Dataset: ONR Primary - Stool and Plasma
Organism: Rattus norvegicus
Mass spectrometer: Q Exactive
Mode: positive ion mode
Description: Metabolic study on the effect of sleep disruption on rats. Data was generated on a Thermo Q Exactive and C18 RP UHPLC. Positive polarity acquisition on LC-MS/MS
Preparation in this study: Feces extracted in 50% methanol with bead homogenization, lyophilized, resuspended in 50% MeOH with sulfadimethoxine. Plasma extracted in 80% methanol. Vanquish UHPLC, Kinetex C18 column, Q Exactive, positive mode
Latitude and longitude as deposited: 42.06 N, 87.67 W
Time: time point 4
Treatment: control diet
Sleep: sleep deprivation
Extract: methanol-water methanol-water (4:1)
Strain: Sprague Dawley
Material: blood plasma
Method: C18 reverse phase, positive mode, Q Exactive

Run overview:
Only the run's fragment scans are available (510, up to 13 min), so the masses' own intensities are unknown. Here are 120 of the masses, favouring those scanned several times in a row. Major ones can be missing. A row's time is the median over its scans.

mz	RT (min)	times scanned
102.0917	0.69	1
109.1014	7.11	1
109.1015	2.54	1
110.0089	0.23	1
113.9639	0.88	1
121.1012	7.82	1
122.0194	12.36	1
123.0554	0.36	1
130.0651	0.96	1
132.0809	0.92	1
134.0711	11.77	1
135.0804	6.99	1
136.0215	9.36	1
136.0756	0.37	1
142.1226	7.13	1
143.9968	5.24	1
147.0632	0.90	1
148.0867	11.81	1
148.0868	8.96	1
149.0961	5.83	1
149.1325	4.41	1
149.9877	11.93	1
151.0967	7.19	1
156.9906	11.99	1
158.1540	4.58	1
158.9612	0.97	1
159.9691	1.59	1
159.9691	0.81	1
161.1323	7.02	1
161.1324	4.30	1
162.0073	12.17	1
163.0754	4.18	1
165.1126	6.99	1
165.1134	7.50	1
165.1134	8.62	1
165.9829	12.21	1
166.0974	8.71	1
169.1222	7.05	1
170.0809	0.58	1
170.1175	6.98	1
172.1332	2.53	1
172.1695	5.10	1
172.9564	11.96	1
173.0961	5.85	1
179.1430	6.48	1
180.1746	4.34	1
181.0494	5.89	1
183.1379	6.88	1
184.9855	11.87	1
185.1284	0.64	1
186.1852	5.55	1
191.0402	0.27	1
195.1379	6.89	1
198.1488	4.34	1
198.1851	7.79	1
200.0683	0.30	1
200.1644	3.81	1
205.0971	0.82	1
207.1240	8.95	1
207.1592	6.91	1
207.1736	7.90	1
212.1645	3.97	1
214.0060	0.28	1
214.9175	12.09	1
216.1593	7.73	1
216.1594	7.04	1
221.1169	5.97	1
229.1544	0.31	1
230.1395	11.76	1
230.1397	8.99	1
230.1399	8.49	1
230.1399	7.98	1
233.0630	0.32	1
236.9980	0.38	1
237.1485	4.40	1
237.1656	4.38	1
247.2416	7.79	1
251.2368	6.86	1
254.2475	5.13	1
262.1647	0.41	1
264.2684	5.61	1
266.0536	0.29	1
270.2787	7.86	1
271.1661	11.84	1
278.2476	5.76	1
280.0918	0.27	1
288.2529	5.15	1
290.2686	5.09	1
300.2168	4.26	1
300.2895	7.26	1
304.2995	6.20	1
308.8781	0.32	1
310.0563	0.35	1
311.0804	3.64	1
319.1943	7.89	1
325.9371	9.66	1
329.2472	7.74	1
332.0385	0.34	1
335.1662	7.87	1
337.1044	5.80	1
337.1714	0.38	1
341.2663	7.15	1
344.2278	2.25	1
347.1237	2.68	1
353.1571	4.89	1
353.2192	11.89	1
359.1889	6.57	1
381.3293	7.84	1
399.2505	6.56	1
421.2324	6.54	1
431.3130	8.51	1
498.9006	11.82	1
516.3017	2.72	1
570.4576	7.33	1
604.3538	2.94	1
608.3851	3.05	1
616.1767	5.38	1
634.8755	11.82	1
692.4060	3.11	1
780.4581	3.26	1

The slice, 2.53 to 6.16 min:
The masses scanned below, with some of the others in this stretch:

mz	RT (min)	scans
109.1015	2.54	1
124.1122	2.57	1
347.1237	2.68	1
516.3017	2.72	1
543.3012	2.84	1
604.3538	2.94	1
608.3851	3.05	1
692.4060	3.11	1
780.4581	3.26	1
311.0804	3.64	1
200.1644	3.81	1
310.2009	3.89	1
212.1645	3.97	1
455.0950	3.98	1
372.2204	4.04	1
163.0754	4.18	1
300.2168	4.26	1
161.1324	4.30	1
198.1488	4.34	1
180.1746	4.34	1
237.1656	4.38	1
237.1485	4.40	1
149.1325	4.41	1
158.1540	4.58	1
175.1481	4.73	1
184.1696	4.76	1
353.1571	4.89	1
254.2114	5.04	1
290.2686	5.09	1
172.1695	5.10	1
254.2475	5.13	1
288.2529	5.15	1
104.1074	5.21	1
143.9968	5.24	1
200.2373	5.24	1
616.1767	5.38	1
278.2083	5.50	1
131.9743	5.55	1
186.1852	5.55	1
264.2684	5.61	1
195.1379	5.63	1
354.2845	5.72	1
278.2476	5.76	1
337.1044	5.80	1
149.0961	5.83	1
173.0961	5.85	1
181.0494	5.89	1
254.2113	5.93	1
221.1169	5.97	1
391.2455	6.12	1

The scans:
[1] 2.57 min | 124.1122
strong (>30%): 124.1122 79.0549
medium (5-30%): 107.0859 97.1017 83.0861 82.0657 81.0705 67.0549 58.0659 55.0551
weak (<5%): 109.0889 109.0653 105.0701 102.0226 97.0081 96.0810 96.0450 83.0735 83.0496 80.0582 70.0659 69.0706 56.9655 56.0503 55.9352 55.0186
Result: Composition C8H14N+; not identified further.
Peak assignments: 124.1122 = precursor; 107.0859 = C8H11+ (NH3 lost); 97.1017 = C7H13+ (HCN lost); 96.0810 = C6H10N+ (C2H4 lost); 83.0861 = C6H11+ (C2H3N lost); 82.0657 = C5H8N+ (C3H6 lost); 81.0705 = C6H9+ (C2H5N lost); 79.0549 = C6H7+ (C2H7N lost); 69.0706 = C5H9+ (C3H5N lost); 67.0549 = C5H7+ (C3H7N lost); 58.0659 = C3H8N+ (C5H6 lost); 56.0503 = C3H6N+ (C5H8 lost); 55.0551 = C4H7+ (C4H7N lost)

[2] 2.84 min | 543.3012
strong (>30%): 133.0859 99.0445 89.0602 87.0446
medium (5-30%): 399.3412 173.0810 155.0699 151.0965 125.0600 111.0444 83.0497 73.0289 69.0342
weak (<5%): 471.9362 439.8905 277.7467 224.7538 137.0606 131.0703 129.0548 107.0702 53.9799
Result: C24H47O13+; most likely C24H46O13 as [M+H]+. No structure assigned.
Peak assignments: 173.0810 = C8H13O4+; 155.0699 = C8H11O3+; 151.0965 = C6H15O4+; 137.0606 = C8H9O2+; 133.0859 = C6H13O3+; 131.0703 = C6H11O3+; 129.0548 = C6H9O3+; 125.0600 = C7H9O2+; 111.0444 = C6H7O2+; 107.0702 = C4H11O3+; 99.0445 = C5H7O2+; 89.0602 = C4H9O2+; 87.0446 = C4H7O2+; 83.0497 = C5H7O+; 73.0289 = C3H5O2+; 69.0342 = C4H5O+
Structure candidates for C24H46O13 [M+H]+, most likely first: OCCOCCOCCOCCOCCOC1COC2C(OCCOCCOCCOCCO)COC12 (in silico) 9%; O=C(O)CCCCC(=O)OCCOCCOCCOCCOCCOCCOCCOCCOCCO 4%; other 87%

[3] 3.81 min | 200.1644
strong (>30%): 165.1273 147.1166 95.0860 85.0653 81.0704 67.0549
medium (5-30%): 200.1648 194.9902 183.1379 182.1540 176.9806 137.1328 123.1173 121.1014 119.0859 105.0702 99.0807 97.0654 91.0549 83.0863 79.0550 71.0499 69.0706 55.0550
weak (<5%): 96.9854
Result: Composition C11H22NO2+; not identified further.
Peak assignments: 200.1648 = precursor; 183.1379 = C11H19O2+ (NH3 lost); 182.1540 = C11H20NO+ (H2O lost); 165.1273 = C11H17O+ (H2O + NH3 lost); 147.1166 = C11H15+ (2 H2O + NH3 lost); 137.1328 = C10H17+ (CH5NO2 lost); 123.1173 = C9H15+ (C2H7NO2 lost); 121.1014 = C9H13+; 119.0859 = C9H11+; 105.0702 = C8H9+; 99.0807 = C6H11O+; 97.0654 = C6H9O+; 95.0860 = C7H11+; 91.0549 = C7H7+; 85.0653 = C5H9O+; 83.0863 = C6H11+; 81.0704 = C6H9+; 79.0550 = C6H7+; 71.0499 = C4H7O+; 69.0706 = C5H9+; 67.0549 = C5H7+; 55.0550 = C4H7+

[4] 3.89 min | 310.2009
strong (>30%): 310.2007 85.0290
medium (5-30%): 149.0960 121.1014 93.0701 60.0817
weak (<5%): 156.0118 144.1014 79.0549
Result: Composition C17H28NO4+; not identified further. Class: Fatty Acyls.
Peak assignments: 310.2007 = precursor; 149.0960 = C10H13O+; 121.1014 = C9H13+; 93.0701 = C7H9+; 85.0290 = C4H5O2+; 60.0817 = C3H10N+

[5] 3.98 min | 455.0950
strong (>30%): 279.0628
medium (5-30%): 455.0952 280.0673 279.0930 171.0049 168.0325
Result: C21H20NaO10+; most likely C21H20O10 as [M+Na]+. No structure assigned.
Peak assignments: 455.0952 = precursor; 279.0628 = C15H12NaO4+
Structure candidates for C21H20O10 [M+Na]+, most likely first: O=C1CC(c2ccccc2)Oc2cc(OC3OC(C(=O)O)C(O)C(O)C3O)cc(O)c21 12%; other 88%

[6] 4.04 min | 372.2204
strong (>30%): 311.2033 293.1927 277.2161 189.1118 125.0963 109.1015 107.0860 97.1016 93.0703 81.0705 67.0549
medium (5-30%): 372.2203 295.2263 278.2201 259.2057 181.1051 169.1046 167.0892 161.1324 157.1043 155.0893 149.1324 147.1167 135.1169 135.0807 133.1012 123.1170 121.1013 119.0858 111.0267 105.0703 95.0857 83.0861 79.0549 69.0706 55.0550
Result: Small ions: 161.1324 C12H17+, 149.1324 C11H17+, 135.1169 C10H15+, 135.0807 C9H11O+, 133.1012 C10H13+, 125.0963 C8H13O+, 123.1170 C9H15+, 121.1013 C9H13+, 119.0858 C9H11+, 109.1015 C8H13+, 107.0860 C8H11+, 105.0703 C8H9+, 97.1016 C7H13+, 95.0857 C7H11+, 93.0703 C7H9+, 83.0861 C6H11+, 81.0705 C6H9+, 79.0549 C6H7+.

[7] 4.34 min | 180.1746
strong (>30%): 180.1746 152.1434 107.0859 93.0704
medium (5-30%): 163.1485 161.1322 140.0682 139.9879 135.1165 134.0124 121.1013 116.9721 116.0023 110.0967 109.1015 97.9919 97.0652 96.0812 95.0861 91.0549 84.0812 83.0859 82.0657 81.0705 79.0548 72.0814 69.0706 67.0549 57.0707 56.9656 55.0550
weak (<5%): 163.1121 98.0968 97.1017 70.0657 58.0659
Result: Composition C12H22N+; not identified further.
Peak assignments: 180.1746 = precursor; 163.1485 = C12H19+ (NH3 lost); 152.1434 = C10H18N+ (C2H4 lost); 135.1165 = C10H15+ (C2H7N lost); 121.1013 = C9H13+ (C3H9N lost); 110.0967 = C7H12N+ (C5H10 lost); 109.1015 = C8H13+ (C4H9N lost); 107.0859 = C8H11+ (C4H11N lost); 98.0968 = C6H12N+ (C6H10 lost); 97.1017 = C7H13+ (C5H9N lost); 96.0812 = C6H10N+ (C6H12 lost); 95.0861 = C7H11+ (C5H11N lost); 93.0704 = C7H9+ (C5H13N lost); 91.0549 = C7H7+; 84.0812 = C5H10N+ (C7H12 lost); 83.0859 = C6H11+ (C6H11N lost); 82.0657 = C5H8N+ (C7H14 lost); 81.0705 = C6H9+ (C6H13N lost); 79.0548 = C6H7+; 72.0814 = C4H10N+; 70.0657 = C4H8N+; 69.0706 = C5H9+; 67.0549 = C5H7+; 58.0659 = C3H8N+; 57.0707 = C4H9+; 55.0550 = C4H7+

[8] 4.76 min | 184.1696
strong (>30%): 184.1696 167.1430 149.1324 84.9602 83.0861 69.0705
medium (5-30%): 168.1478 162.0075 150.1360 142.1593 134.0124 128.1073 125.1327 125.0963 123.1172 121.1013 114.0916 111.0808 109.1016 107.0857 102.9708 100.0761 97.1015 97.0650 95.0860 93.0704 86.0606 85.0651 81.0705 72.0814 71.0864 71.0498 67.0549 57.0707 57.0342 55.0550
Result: Composition C11H22NO+; not identified further.
Peak assignments: 184.1696 = precursor; 167.1430 = C11H19O+ (NH3 lost); 149.1324 = C11H17+ (H2O + NH3 lost); 142.1593 = C9H20N+ (C2H2O lost); 128.1073 = C7H14NO+ (C4H8 lost); 125.1327 = C9H17+ (C2H5NO lost); 125.0963 = C8H13O+ (C3H9N lost); 123.1172 = C9H15+ (C2H7NO lost); 121.1013 = C9H13+; 114.0916 = C6H12NO+ (C5H10 lost); 111.0808 = C7H11O+ (C4H11N lost); 109.1016 = C8H13+ (C3H9NO lost); 107.0857 = C8H11+; 100.0761 = C5H10NO+ (C6H12 lost); 97.1015 = C7H13+ (C4H9NO lost); 97.0650 = C6H9O+ (C5H13N lost); 95.0860 = C7H11+ (C4H11NO lost); 93.0704 = C7H9+; 86.0606 = C4H8NO+ (C7H14 lost); 85.0651 = C5H9O+ (C6H13N lost); 83.0861 = C6H11+; 81.0705 = C6H9+; 72.0814 = C4H10N+; 71.0864 = C5H11+; 71.0498 = C4H7O+; 69.0705 = C5H9+; 67.0549 = C5H7+; 57.0707 = C4H9+; 57.0342 = C3H5O+; 55.0550 = C4H7+

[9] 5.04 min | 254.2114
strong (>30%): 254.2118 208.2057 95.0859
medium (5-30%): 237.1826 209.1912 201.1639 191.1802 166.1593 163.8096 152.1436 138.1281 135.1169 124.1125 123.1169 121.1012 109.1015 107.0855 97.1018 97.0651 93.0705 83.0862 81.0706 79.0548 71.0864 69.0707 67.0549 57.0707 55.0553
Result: Composition C15H28NO2+; not identified further.
Peak assignments: 254.2118 = precursor; 209.1912 = C14H25O+ (CH3NO lost); 208.2057 = C14H26N+ (CH2O2 lost); 201.1639 = C15H21+ (2 H2O + NH3 lost); 191.1802 = C14H23+ (CH5NO2 lost); 166.1593 = C11H20N+ (C4H8O2 lost); 152.1436 = C10H18N+; 138.1281 = C9H16N+; 135.1169 = C10H15+; 124.1125 = C8H14N+; 123.1169 = C9H15+; 121.1012 = C9H13+; 109.1015 = C8H13+; 107.0855 = C8H11+; 97.1018 = C7H13+; 97.0651 = C6H9O+; 95.0859 = C7H11+; 93.0705 = C7H9+; 83.0862 = C6H11+; 81.0706 = C6H9+; 79.0548 = C6H7+; 71.0864 = C5H11+; 69.0707 = C5H9+; 67.0549 = C5H7+; 57.0707 = C4H9+; 55.0553 = C4H7+

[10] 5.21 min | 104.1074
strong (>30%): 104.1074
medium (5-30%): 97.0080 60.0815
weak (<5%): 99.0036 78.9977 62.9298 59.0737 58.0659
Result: [M]+ of C5H14NO; probably Choline, C[N+](C)(C)CCO or a near isomer. Class: Organonitrogen compounds.
Peak assignments: 104.1074 = precursor; 60.0815 = C3H10N+ (C2H4O lost); 58.0659 = C3H8N+ (C2H6O lost)
Structure candidates for C5H14NO [M]+, most likely first: Choline, C[N+](C)(C)CCO 47%; other 53%

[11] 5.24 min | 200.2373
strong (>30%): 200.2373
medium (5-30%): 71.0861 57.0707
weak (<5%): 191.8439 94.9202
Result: Composition C13H30N+; not identified further. Class: Organonitrogen compounds.
Peak assignments: 200.2373 = precursor; 71.0861 = C5H11+; 57.0707 = C4H9+

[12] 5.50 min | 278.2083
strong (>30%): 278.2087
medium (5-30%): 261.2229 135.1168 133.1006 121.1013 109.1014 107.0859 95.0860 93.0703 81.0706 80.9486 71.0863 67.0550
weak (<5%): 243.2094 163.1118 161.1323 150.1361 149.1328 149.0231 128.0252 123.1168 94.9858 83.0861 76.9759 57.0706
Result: Tentative composition C15H29NNaO2+. This ion alone may not settle the call.
Peak assignments: 278.2087 = precursor; 161.1323 = C12H17+; 149.1328 = C11H17+; 135.1168 = C10H15+; 133.1006 = C10H13+; 123.1168 = C9H15+; 121.1013 = C9H13+; 109.1014 = C8H13+; 107.0859 = C8H11+; 95.0860 = C7H11+; 93.0703 = C7H9+; 83.0861 = C6H11+; 81.0706 = C6H9+; 71.0863 = C5H11+; 67.0550 = C5H7+; 57.0706 = C4H9+

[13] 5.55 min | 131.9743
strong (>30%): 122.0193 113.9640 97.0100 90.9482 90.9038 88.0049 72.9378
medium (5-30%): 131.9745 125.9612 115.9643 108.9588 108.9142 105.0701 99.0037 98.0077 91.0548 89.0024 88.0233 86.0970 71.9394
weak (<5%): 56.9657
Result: Reads as inorganic or metal-containing ion.

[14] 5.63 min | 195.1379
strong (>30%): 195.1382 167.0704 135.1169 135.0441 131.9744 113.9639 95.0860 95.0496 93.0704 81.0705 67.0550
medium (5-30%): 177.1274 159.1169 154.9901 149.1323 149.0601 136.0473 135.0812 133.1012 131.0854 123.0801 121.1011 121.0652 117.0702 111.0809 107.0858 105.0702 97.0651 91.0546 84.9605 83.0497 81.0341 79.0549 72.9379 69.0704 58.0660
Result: Composition C12H19O2+; not identified further.
Peak assignments: 195.1382 = precursor; 177.1274 = C12H17O+ (H2O lost); 159.1169 = C12H15+ (2 H2O lost); 149.1323 = C11H17+ (CH2O2 lost); 135.1169 = C10H15+ (C2H4O2 lost); 135.0812 = C9H11O+ (C3H8O lost); 133.1012 = C10H13+ (C2H6O2 lost); 131.0854 = C10H11+; 123.0801 = C8H11O+ (C4H8O lost); 121.1011 = C9H13+ (C3H6O2 lost); 121.0652 = C8H9O+ (C4H10O lost); 117.0702 = C9H9+; 111.0809 = C7H11O+ (C5H8O lost); 107.0858 = C8H11+ (C4H8O2 lost); 105.0702 = C8H9+ (C4H10O2 lost); 97.0651 = C6H9O+ (C6H10O lost); 95.0860 = C7H11+; 95.0496 = C6H7O+; 93.0704 = C7H9+; 91.0546 = C7H7+; 83.0497 = C5H7O+; 81.0705 = C6H9+; 81.0341 = C5H5O+; 79.0549 = C6H7+; 69.0704 = C5H9+; 67.0550 = C5H7+

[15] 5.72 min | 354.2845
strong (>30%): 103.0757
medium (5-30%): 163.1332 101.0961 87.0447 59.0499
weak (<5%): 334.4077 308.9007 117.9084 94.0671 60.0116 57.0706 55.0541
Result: C17H40NO6+; most likely C17H36O6 as [M+NH4]+. No structure assigned. Class: Organooxygen compounds.
Peak assignments: 163.1332 = C8H19O3+; 103.0757 = C5H11O2+; 101.0961 = C6H13O+; 87.0447 = C4H7O2+; 59.0499 = C3H7O+
Structure candidates for C17H36O6 [M+NH4]+, most likely first: CCCCOCCOCCOCOCCOCCOCCCC 42%; other 58%

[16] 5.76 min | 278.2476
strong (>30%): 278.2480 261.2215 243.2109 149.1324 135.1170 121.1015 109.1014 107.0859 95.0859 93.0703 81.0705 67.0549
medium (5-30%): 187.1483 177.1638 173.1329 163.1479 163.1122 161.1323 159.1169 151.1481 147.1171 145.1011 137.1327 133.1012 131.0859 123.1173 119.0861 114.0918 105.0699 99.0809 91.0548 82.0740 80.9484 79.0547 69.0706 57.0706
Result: Likely the lipid FA 18:3 amide (C18H31NO, [M+H]+).
Peak assignments: 278.2480 = precursor; 261.2215 = C18H29O+ (NH3 lost); 243.2109 = C18H27+ (H2O + NH3 lost); 177.1638 = C13H21+; 163.1479 = C12H19+; 163.1122 = C11H15O+; 161.1323 = C12H17+; 151.1481 = C11H19+; 149.1324 = C11H17+; 147.1171 = C11H15+; 145.1011 = C11H13+; 137.1327 = C10H17+; 135.1170 = C10H15+; 133.1012 = C10H13+; 131.0859 = C10H11+; 123.1173 = C9H15+; 121.1015 = C9H13+; 119.0861 = C9H11+; 114.0918 = C6H12NO+; 109.1014 = C8H13+; 107.0859 = C8H11+; 105.0699 = C8H9+; 99.0809 = C6H11O+; 95.0859 = C7H11+; 93.0703 = C7H9+; 91.0548 = C7H7+; 81.0705 = C6H9+; 79.0547 = C6H7+; 69.0706 = C5H9+; 67.0549 = C5H7+; 57.0706 = C4H9+

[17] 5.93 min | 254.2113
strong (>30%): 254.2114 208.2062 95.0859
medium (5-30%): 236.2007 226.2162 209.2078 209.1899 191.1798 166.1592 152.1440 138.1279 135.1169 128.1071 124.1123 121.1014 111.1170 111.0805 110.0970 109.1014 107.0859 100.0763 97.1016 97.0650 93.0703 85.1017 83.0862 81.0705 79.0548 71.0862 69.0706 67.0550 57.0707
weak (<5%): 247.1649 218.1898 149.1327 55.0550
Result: Composition C15H28NO2+; not identified further.
Peak assignments: 254.2114 = precursor; 236.2007 = C15H26NO+ (H2O lost); 226.2162 = C14H28NO+ (CO lost); 209.1899 = C14H25O+ (CH3NO lost); 208.2062 = C14H26N+ (CH2O2 lost); 191.1798 = C14H23+ (CH5NO2 lost); 166.1592 = C11H20N+ (C4H8O2 lost); 152.1440 = C10H18N+; 149.1327 = C11H17+; 138.1279 = C9H16N+; 135.1169 = C10H15+; 128.1071 = C7H14NO+; 124.1123 = C8H14N+; 121.1014 = C9H13+; 111.1170 = C8H15+; 111.0805 = C7H11O+; 110.0970 = C7H12N+; 109.1014 = C8H13+; 107.0859 = C8H11+; 100.0763 = C5H10NO+; 97.1016 = C7H13+; 97.0650 = C6H9O+; 95.0859 = C7H11+; 93.0703 = C7H9+; 85.1017 = C6H13+; 83.0862 = C6H11+; 81.0705 = C6H9+; 79.0548 = C6H7+; 71.0862 = C5H11+; 69.0706 = C5H9+; 67.0550 = C5H7+; 57.0707 = C4H9+; 55.0550 = C4H7+

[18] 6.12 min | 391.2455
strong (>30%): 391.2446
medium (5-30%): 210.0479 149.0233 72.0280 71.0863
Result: Tentative composition C21H36NaO5+. This scan alone may not settle the call.
Peak assignments: 391.2446 = precursor; 149.0233 = C8H5O3+; 71.0863 = C5H11+

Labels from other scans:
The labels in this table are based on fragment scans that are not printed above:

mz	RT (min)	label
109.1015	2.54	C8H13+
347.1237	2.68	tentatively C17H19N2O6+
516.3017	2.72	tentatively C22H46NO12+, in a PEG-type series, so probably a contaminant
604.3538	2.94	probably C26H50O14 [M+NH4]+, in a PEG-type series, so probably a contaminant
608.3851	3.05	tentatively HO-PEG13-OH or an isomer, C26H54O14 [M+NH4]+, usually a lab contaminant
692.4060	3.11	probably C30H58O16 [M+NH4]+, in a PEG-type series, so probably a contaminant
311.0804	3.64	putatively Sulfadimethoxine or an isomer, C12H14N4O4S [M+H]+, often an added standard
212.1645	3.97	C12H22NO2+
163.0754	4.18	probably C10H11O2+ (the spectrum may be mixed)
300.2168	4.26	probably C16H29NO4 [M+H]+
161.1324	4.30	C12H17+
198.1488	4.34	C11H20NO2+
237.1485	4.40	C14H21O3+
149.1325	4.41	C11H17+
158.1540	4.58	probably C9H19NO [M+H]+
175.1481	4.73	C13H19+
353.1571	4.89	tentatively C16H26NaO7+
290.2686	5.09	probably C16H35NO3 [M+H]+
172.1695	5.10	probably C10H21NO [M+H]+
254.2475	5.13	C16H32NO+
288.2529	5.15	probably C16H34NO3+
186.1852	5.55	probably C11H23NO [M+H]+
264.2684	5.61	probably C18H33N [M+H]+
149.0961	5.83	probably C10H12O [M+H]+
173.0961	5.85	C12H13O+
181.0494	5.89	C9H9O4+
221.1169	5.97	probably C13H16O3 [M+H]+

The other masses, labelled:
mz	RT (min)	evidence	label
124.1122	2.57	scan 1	C8H14N+
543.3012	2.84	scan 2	probably C24H46O13 [M+H]+
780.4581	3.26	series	probably a PEG-type polymer or detergent, in a series with steps of C2H4O
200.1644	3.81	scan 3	C11H22NO2+
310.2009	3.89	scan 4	C17H28NO4+
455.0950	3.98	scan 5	probably C21H20O10 [M+Na]+
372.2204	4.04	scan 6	not assigned
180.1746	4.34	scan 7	C12H22N+
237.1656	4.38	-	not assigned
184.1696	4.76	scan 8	C11H22NO+
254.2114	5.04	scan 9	C15H28NO2+
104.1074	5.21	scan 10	likely Choline or an isomer, C5H14NO [M]+
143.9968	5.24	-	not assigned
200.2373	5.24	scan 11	C13H30N+
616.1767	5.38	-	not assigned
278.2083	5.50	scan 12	tentatively C15H29NNaO2+
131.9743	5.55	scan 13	probably an inorganic or metal-containing ion
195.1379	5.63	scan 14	C12H19O2+
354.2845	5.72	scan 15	probably C17H36O6 [M+NH4]+
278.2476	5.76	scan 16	likely FA 18:3 amide, C18H31NO [M+H]+
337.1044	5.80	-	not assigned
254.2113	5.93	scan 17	C15H28NO2+
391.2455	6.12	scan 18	tentatively C21H36NaO5+